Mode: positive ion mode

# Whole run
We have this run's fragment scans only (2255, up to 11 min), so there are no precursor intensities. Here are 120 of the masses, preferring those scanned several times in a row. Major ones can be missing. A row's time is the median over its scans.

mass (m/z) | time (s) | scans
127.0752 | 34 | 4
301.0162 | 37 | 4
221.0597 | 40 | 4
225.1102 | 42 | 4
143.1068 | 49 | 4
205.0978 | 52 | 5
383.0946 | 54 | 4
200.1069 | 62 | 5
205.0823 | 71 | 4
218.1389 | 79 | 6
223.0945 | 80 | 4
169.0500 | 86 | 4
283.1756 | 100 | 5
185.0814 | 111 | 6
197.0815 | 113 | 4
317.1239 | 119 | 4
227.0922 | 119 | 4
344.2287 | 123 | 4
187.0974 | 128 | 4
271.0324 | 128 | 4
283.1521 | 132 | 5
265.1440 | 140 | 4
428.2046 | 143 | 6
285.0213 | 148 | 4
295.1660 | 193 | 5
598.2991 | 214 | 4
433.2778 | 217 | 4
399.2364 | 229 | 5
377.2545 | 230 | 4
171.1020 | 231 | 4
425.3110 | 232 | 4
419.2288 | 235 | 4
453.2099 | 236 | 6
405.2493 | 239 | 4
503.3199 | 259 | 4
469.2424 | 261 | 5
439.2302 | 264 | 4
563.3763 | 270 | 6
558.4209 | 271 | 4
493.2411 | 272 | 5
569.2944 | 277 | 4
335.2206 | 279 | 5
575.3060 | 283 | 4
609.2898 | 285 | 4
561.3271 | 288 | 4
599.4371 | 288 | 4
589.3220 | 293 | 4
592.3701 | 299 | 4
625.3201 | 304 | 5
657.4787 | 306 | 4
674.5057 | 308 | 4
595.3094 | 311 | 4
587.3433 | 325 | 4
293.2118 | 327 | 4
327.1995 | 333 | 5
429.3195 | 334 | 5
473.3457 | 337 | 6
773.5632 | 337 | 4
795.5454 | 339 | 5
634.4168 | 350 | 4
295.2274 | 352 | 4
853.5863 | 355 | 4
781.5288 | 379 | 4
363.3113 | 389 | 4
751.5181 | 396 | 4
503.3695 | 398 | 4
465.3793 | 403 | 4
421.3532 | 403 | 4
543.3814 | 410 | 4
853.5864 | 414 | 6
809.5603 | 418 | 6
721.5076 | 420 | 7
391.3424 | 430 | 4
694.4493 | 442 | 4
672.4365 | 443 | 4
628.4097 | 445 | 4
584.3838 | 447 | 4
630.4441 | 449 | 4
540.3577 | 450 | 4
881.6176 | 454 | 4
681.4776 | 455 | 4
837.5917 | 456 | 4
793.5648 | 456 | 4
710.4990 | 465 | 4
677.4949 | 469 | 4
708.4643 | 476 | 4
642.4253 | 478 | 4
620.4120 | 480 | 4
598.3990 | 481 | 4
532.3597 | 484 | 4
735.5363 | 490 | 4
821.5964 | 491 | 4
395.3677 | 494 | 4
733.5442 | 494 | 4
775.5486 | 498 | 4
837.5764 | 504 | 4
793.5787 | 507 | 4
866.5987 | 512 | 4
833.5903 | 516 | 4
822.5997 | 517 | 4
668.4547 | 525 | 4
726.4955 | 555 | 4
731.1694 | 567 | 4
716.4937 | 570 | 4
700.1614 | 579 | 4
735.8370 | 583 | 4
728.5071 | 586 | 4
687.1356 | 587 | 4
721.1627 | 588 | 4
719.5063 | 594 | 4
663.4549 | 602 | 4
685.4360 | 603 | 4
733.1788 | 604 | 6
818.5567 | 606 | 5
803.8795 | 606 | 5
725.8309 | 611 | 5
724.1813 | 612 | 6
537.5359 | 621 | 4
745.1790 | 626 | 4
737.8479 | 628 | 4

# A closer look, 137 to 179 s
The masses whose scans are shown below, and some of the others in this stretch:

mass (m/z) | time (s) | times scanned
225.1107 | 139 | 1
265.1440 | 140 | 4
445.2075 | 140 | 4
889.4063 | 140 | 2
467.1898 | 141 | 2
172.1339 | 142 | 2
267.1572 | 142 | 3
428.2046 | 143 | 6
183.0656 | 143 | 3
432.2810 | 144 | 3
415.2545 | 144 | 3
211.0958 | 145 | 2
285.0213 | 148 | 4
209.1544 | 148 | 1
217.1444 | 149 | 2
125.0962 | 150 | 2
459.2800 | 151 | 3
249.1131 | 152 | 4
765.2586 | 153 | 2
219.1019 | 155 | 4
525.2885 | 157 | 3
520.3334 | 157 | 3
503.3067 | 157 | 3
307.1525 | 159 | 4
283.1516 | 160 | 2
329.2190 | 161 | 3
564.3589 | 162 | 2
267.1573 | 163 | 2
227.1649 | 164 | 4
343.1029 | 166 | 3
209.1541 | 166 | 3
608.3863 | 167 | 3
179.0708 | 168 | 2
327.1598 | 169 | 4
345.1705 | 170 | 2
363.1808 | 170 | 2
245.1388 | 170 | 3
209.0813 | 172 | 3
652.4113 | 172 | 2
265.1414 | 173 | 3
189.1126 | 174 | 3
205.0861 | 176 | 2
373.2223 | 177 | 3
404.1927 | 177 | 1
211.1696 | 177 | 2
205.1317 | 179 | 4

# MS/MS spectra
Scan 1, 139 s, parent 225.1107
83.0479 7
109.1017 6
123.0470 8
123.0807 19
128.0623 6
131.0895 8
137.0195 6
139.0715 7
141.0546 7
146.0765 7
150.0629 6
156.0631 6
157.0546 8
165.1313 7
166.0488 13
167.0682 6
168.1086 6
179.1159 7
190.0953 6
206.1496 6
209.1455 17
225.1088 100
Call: Ion formula probably C10H18NaO4+. A better scan would help confirm this.

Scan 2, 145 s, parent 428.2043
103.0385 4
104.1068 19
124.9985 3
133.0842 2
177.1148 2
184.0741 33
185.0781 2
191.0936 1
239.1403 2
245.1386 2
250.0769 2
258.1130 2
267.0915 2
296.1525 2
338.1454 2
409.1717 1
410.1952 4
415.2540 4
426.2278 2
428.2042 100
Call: Ion formula probably C17H35NO9P+.

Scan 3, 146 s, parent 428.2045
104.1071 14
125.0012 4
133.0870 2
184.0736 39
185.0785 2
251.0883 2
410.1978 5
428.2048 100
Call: Tentatively the lipid LPC 9:1;O2 (C17H34NO9P, [M+H]+). A better scan would help confirm this. (p = 0.69).
Assigned peaks: 428.2048 = C17H35NO9P+ precursor; 184.0736 = C5H15NO4P+; 104.1071 = C5H14NO+

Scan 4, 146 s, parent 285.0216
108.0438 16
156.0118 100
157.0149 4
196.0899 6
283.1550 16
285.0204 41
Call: [M+H]+ of C10H9ClN4O2S; best candidate, uncertain: Sulfaclozine, Nc1ccc(S(=O)(=O)Nc2cncc(Cl)n2)cc1. (p = 0.54). Likely class: Benzene and substituted derivatives. A better scan would help confirm this.
Assigned peaks: 285.0204 = C10H10ClN4O2S+ precursor; 156.0118 = C6H6NO2S+; 108.0438 = C6H6NO+
Possible structures for C10H9ClN4O2S [M+H]+ (probability): Sulfaclozine, Nc1ccc(S(=O)(=O)Nc2cncc(Cl)n2)cc1: 54%; Sulfachloropyridazine, Nc1ccc(S(=O)(=O)Nc2ccc(Cl)nn2)cc1: 32%; something else: 14%

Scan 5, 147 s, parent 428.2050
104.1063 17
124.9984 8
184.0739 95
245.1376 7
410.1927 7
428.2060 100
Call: Tentatively the lipid LPC 9:1;O2 (C17H34NO9P, [M+H]+). A better scan would help confirm this. (p = 0.69).
Assigned peaks: 428.2060 = C17H35NO9P+ precursor; 410.1927 = C17H33NO8P+; 245.1376 = C12H21O5+; 184.0739 = C5H15NO4P+; 104.1063 = C5H14NO+

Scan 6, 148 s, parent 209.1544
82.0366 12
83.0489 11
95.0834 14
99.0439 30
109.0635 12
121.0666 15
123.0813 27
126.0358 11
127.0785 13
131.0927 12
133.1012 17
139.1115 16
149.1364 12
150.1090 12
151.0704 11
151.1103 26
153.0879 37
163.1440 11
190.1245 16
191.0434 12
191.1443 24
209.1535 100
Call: Ion formula C13H21O2+; adduct and structure open. A better scan would help confirm this.

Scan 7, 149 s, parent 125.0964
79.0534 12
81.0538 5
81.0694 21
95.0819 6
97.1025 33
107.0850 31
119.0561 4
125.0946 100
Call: Likely formula C8H12O ([M+H]+, ion C8H13O+). A better scan would help confirm this. (p = 0.76).
Assigned peaks: 125.0946 = C8H13O+ precursor; 107.0850 = C8H11+; 81.0694 = C6H9+; 79.0534 = C6H7+
Possible structures for C8H12O [M+H]+ (probability): 2,2,3-trimethylcyclopent-3-en-1-one, CC1=CCC(=O)C1(C)C: 8%; 2E,7-Octadienal, C=CCCCC=CC=O: 5%; 2-methylidenecyclohexane-1-carbaldehyde, C=C1CCCCC1C=O: 4%; something else: 83%

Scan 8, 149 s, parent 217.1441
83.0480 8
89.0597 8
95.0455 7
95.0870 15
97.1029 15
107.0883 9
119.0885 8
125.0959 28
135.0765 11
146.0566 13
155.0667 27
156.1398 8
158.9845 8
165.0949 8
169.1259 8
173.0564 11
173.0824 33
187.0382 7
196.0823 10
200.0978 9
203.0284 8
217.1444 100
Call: Ion formula probably C11H21O4+. A better scan would help confirm this.

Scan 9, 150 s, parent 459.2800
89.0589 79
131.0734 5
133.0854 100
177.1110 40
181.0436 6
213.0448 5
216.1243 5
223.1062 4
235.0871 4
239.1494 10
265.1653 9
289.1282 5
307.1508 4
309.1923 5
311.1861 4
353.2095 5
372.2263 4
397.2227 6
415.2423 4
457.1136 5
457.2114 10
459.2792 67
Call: [M+H]+ of C20H42O11, probably decaethylene glycol, OCCOCCOCCOCCOCCOCCOCCOCCOCCOCCO. (p = 0.82). Likely class: Organooxygen compounds.
Assigned peaks: 459.2792 = C20H43O11+ precursor; 311.1861 = C17H27O5+; 265.1653 = C12H25O6+ (*CCOCCOCCOCCOCCOCCO); 239.1494 = C10H23O6+ (*OCCOCCOCCOCCOCCO); 177.1110 = C8H17O4+ (*CCOCCOCCOCCO); 133.0854 = C6H13O3+ (*CCOCCOCCO); 89.0589 = C4H9O2+ (*CCOCCO)
Possible structures for C20H42O11 [M+H]+ (probability): decaethylene glycol, OCCOCCOCCOCCOCCOCCOCCOCCOCCOCCO: 82%; something else: 18%

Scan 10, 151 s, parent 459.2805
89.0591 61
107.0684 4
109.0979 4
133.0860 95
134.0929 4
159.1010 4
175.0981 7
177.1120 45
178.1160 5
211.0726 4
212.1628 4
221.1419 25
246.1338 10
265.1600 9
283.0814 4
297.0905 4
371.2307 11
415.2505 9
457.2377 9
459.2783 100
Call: [M+H]+ of C20H42O11, probably decaethylene glycol, OCCOCCOCCOCCOCCOCCOCCOCCOCCOCCO. A better scan would help confirm this. (p = 0.77).
Assigned peaks: 459.2783 = C20H43O11+ precursor; 177.1120 = C8H17O4+ (*CCOCCOCCOCCO); 159.1010 = C8H15O3+; 133.0860 = C6H13O3+ (*CCOCCOCCO); 89.0591 = C4H9O2+ (*CCOCCO)
Possible structures for C20H42O11 [M+H]+ (probability): decaethylene glycol, OCCOCCOCCOCCOCCOCCOCCOCCOCCOCCO: 77%; something else: 23%

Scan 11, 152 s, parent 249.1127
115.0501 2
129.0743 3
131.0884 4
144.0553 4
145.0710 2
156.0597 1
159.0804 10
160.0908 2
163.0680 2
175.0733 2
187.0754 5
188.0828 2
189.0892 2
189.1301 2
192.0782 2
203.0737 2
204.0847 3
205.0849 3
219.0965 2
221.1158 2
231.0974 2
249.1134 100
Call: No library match. No confident formula. Low-mass fragments fit 144.0553 C8H6N3+, 115.0501 C4H7N2O2+.

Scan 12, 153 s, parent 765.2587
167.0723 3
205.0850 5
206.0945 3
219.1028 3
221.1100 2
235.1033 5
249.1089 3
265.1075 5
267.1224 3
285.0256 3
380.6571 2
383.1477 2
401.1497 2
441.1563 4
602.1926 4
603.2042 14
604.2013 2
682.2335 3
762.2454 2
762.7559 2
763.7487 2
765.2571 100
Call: [M+Na]+ of C34H46O18; a weak lead is Eleutheroside E, COc1cc(C2OCC3C(c4cc(OC)c(OC5OC(CO)C(O)C(O)C5O)c(OC)c4)OCC23)cc(OC)c1OC1OC(CO)C(O)C(O)C1O or something close to it. A better scan would help confirm this. (p = 0.54).
Assigned peaks: 765.2571 = C34H46NaO18+ precursor; 604.2013 = C26H36O16+•; 603.2042 = C28H36NaO13+; 441.1563 = C15H30NaO13+; 383.1477 = C22H23O6+; 267.1224 = C14H19O5+; 265.1075 = C14H17O5+; 249.1089 = C12H18NaO4+; 205.0850 = C12H13O3+

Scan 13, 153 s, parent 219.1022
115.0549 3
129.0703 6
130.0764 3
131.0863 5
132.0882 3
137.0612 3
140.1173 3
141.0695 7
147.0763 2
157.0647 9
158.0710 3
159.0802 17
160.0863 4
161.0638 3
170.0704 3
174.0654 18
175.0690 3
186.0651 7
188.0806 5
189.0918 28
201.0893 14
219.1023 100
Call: Ion formula C13H15O3+; adduct and structure open. A better scan would help confirm this.

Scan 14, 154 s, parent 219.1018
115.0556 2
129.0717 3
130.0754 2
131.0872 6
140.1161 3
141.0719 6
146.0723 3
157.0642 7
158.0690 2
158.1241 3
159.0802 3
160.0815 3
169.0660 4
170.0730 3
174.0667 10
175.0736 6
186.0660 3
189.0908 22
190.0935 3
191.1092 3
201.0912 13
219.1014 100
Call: Ion formula C13H15O3+; adduct and structure open. A better scan would help confirm this. (p = 0.98).
Assigned peaks: 219.1014 = C13H15O3+ precursor; 201.0912 = C13H13O2+; 189.0908 = C12H13O2+; 174.0667 = C11H10O2+•; 170.0730 = C12H10O+•; 159.0802 = C11H11O+; 157.0642 = C11H9O+; 146.0723 = C10H10O+•

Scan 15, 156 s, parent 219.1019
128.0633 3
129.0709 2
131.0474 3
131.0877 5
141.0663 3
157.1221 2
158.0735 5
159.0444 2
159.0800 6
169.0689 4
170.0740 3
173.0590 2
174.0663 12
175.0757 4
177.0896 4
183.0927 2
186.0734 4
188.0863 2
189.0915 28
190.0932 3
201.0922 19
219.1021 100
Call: Ion formula C13H15O3+; adduct and structure open. A better scan would help confirm this.

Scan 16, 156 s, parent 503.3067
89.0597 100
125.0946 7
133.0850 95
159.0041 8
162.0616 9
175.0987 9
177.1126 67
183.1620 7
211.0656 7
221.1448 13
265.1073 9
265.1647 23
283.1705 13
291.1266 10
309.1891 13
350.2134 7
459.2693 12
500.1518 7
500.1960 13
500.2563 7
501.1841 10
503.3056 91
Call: [M+H]+ of C22H46O12, probably undecaethylene glycol, OCCOCCOCCOCCOCCOCCOCCOCCOCCOCCOCCO. (p = 0.83). Likely class: Organooxygen compounds.
Assigned peaks: 503.3056 = C22H47O12+ precursor; 309.1891 = C14H29O7+ (*CCOCCOCCOCCOCCOCCOCCO); 265.1647 = C12H25O6+ (*CCOCCOCCOCCOCCOCCO); 265.1073 = C14H17O5+; 177.1126 = C8H17O4+ (*CCOCCOCCOCCO); 133.0850 = C6H13O3+ (*CCOCCOCCO); 89.0597 = C4H9O2+ (*CCOCCO)
Possible structures for C22H46O12 [M+H]+ (probability): undecaethylene glycol, OCCOCCOCCOCCOCCOCCOCCOCCOCCOCCOCCO: 83%; something else: 17%

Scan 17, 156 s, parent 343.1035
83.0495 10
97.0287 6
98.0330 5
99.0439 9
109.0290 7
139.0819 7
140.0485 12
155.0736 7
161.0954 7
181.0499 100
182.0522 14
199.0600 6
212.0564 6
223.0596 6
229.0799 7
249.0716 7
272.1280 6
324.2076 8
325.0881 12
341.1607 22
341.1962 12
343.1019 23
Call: Likely formula C15H18O9 ([M+H]+, ion C15H19O9+). A better scan would help confirm this. (p = 0.76).
Assigned peaks: 343.1019 = C15H19O9+ precursor; 223.0596 = C11H11O5+; 199.0600 = C9H11O5+; 181.0499 = C9H9O4+; 161.0954 = C11H13O+; 109.0290 = C6H5O2+; 99.0439 = C5H7O2+; 97.0287 = C5H5O2+; 83.0495 = C5H7O+

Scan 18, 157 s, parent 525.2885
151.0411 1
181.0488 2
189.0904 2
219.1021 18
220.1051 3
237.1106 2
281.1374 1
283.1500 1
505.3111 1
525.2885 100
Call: Comes out with scan 16, and together they fit one molecule, C22H46O12, as [M+H]+ there and [M+Na]+ here. [M+Na]+ of C22H46O12, probably undecaethylene glycol, OCCOCCOCCOCCOCCOCCOCCOCCOCCOCCOCCO. This ion alone may not settle the call. (p = 0.82).
Assigned peaks: 525.2885 = C22H46NaO12+ precursor; 281.1374 = C15H21O5+; 237.1106 = C13H17O4+; 219.1021 = C13H15O3+; 189.0904 = C12H13O2+; 181.0488 = C9H9O4+

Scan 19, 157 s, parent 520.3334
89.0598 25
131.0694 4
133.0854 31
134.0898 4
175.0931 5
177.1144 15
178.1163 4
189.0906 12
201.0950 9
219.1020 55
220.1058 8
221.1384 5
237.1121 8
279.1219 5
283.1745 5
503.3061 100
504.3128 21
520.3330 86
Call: Comes out with scan 16, and the two masses fit one molecule, C22H46O12, as [M+H]+ there and [M+NH4]+ here. [M+NH4]+ of C22H46O12, probably undecaethylene glycol, OCCOCCOCCOCCOCCOCCOCCOCCOCCOCCOCCO. (p = 0.82). Likely class: Organooxygen compounds.
Assigned peaks: 520.3330 = C22H50NO12+ precursor; 503.3061 = C22H47O12+; 283.1745 = C12H27O7+ (*OCCOCCOCCOCCOCCOCCO); 279.1219 = C15H19O5+; 237.1121 = C13H17O4+; 221.1384 = C10H21O5+ (*CCOCCOCCOCCOCCO); 219.1020 = C13H15O3+; 189.0906 = C12H13O2+; 177.1144 = C11H15NO+•; 133.0854 = C6H13O3+ (*CCOCCOCCO); 131.0694 = C6H11O3+; 89.0598 = C4H9O2+ (*CCOCCO)
Possible structures for C22H46O12 [M+NH4]+ (probability): undecaethylene glycol, OCCOCCOCCOCCOCCOCCOCCOCCOCCOCCOCCO: 82%; something else: 18%

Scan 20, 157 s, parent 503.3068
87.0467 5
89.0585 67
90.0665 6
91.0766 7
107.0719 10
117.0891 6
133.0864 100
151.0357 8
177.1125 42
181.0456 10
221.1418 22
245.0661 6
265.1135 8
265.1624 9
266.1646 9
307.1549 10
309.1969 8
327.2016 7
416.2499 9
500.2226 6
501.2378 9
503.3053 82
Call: [M+H]+ of C22H46O12, probably undecaethylene glycol, OCCOCCOCCOCCOCCOCCOCCOCCOCCOCCOCCO. A better scan would help confirm this. (p = 0.78).
Assigned peaks: 503.3053 = C22H47O12+ precursor; 327.2016 = C14H31O8+ (*OCCOCCOCCOCCOCCOCCOCCO); 245.0661 = C10H13O7+; 177.1125 = C8H17O4+ (*CCOCCOCCOCCO); 133.0864 = C6H13O3+ (*CCOCCOCCO)
Possible structures for C22H46O12 [M+H]+ (probability): undecaethylene glycol, OCCOCCOCCOCCOCCOCCOCCOCCOCCOCCOCCO: 78%; something else: 22%

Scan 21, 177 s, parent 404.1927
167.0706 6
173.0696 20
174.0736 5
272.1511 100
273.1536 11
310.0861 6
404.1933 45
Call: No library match. No confident formula. Precursor loses C5H8O4 to 272.1511. Low-mass fragments fit 167.0706 C9H11O3+.

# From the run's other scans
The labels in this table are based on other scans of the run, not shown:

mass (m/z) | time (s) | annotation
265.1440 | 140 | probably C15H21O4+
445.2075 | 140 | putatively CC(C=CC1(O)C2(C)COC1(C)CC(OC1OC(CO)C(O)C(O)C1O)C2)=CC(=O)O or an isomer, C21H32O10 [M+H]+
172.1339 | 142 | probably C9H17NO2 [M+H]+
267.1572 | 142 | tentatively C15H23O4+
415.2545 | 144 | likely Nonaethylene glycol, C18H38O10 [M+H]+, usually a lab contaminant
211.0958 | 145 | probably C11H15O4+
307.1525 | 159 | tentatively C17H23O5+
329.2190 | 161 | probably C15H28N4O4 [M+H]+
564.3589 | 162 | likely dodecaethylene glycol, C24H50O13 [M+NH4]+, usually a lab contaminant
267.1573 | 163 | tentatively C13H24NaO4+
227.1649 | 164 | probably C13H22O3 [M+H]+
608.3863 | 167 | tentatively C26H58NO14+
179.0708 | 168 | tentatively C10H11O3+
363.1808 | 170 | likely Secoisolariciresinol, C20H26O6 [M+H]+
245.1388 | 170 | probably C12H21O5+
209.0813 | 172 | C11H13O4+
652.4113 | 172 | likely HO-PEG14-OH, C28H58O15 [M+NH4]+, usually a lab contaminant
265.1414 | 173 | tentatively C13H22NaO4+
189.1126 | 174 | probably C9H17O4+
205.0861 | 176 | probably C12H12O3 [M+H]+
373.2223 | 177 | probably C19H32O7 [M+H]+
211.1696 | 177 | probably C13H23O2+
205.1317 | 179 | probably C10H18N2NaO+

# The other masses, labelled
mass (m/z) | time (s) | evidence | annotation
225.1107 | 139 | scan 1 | tentatively C10H18NaO4+
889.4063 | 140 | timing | probably [2M+H]+ of the molecule that gives 445.2075 (C21H32O10)
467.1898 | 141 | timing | probably [M+Na]+ of the molecule that gives 445.2075 (C21H32O10)
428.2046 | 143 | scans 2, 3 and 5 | tentatively LPC 9:1;O2, C17H34NO9P [M+H]+
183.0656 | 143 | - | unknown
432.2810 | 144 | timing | probably [M+NH4]+ of the molecule that gives 415.2545 (likely Nonaethylene glycol), usually a lab contaminant
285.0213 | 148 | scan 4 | tentatively Sulfaclozine, C10H9ClN4O2S [M+H]+, often an added standard
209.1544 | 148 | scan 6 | probably C13H21O2+
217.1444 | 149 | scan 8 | tentatively C11H21O4+
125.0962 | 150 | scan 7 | probably C8H12O [M+H]+
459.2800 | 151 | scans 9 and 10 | likely decaethylene glycol, C20H42O11 [M+H]+, usually a lab contaminant
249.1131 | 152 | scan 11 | unknown
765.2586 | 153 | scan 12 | tentatively Eleutheroside E or an isomer, C34H46O18 [M+Na]+
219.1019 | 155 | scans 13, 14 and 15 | probably C13H15O3+
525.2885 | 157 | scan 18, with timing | probably [M+Na]+ of the molecule that gives 503.3067 (likely undecaethylene glycol), usually a lab contaminant
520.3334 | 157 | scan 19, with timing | probably [M+NH4]+ of the molecule that gives 503.3067 (likely undecaethylene glycol), usually a lab contaminant
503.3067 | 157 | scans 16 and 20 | likely undecaethylene glycol, C22H46O12 [M+H]+, usually a lab contaminant
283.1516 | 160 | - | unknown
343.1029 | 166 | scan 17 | probably C15H18O9 [M+H]+
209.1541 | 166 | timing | probably [M+H-H2O]+ of the molecule that gives 227.1649 (C13H22O3)
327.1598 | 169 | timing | probably [M+H-2H2O]+ of the molecule that gives 363.1808 (likely Secoisolariciresinol)
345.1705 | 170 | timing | probably [M+H-H2O]+ of the molecule that gives 363.1808 (likely Secoisolariciresinol)
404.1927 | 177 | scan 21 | unknown

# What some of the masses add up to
- At 140 s, 3 masses probably come from one molecule, putatively CC(C=CC1(O)C2(C)COC1(C)CC(OC1OC(CO)C(O)C(O)C1O)C2)=CC(=O)O or an isomer (C21H32O10): 445.2075 [M+H]+, 467.1898 [M+Na]+ and 889.4063 [2M+H]+.
- At 144 s, 2 masses probably come from one molecule, likely Nonaethylene glycol (C18H38O10), usually a lab contaminant: 415.2545 [M+H]+ and 432.2810 [M+NH4]+.
- At 157 s, 3 masses probably come from one molecule, likely undecaethylene glycol (C22H46O12), usually a lab contaminant: 503.3067 [M+H]+, 525.2885 [M+Na]+ and 520.3334 [M+NH4]+.
- At 164 s, 2 masses probably come from one molecule, C13H22O3: 227.1649 [M+H]+ and 209.1541 [M+H-H2O]+.
- At 170 s, 3 masses probably come from one molecule, likely Secoisolariciresinol (C20H26O6): 363.1808 [M+H]+, 345.1705 [M+H-H2O]+ and 327.1598 [M+H-2H2O]+.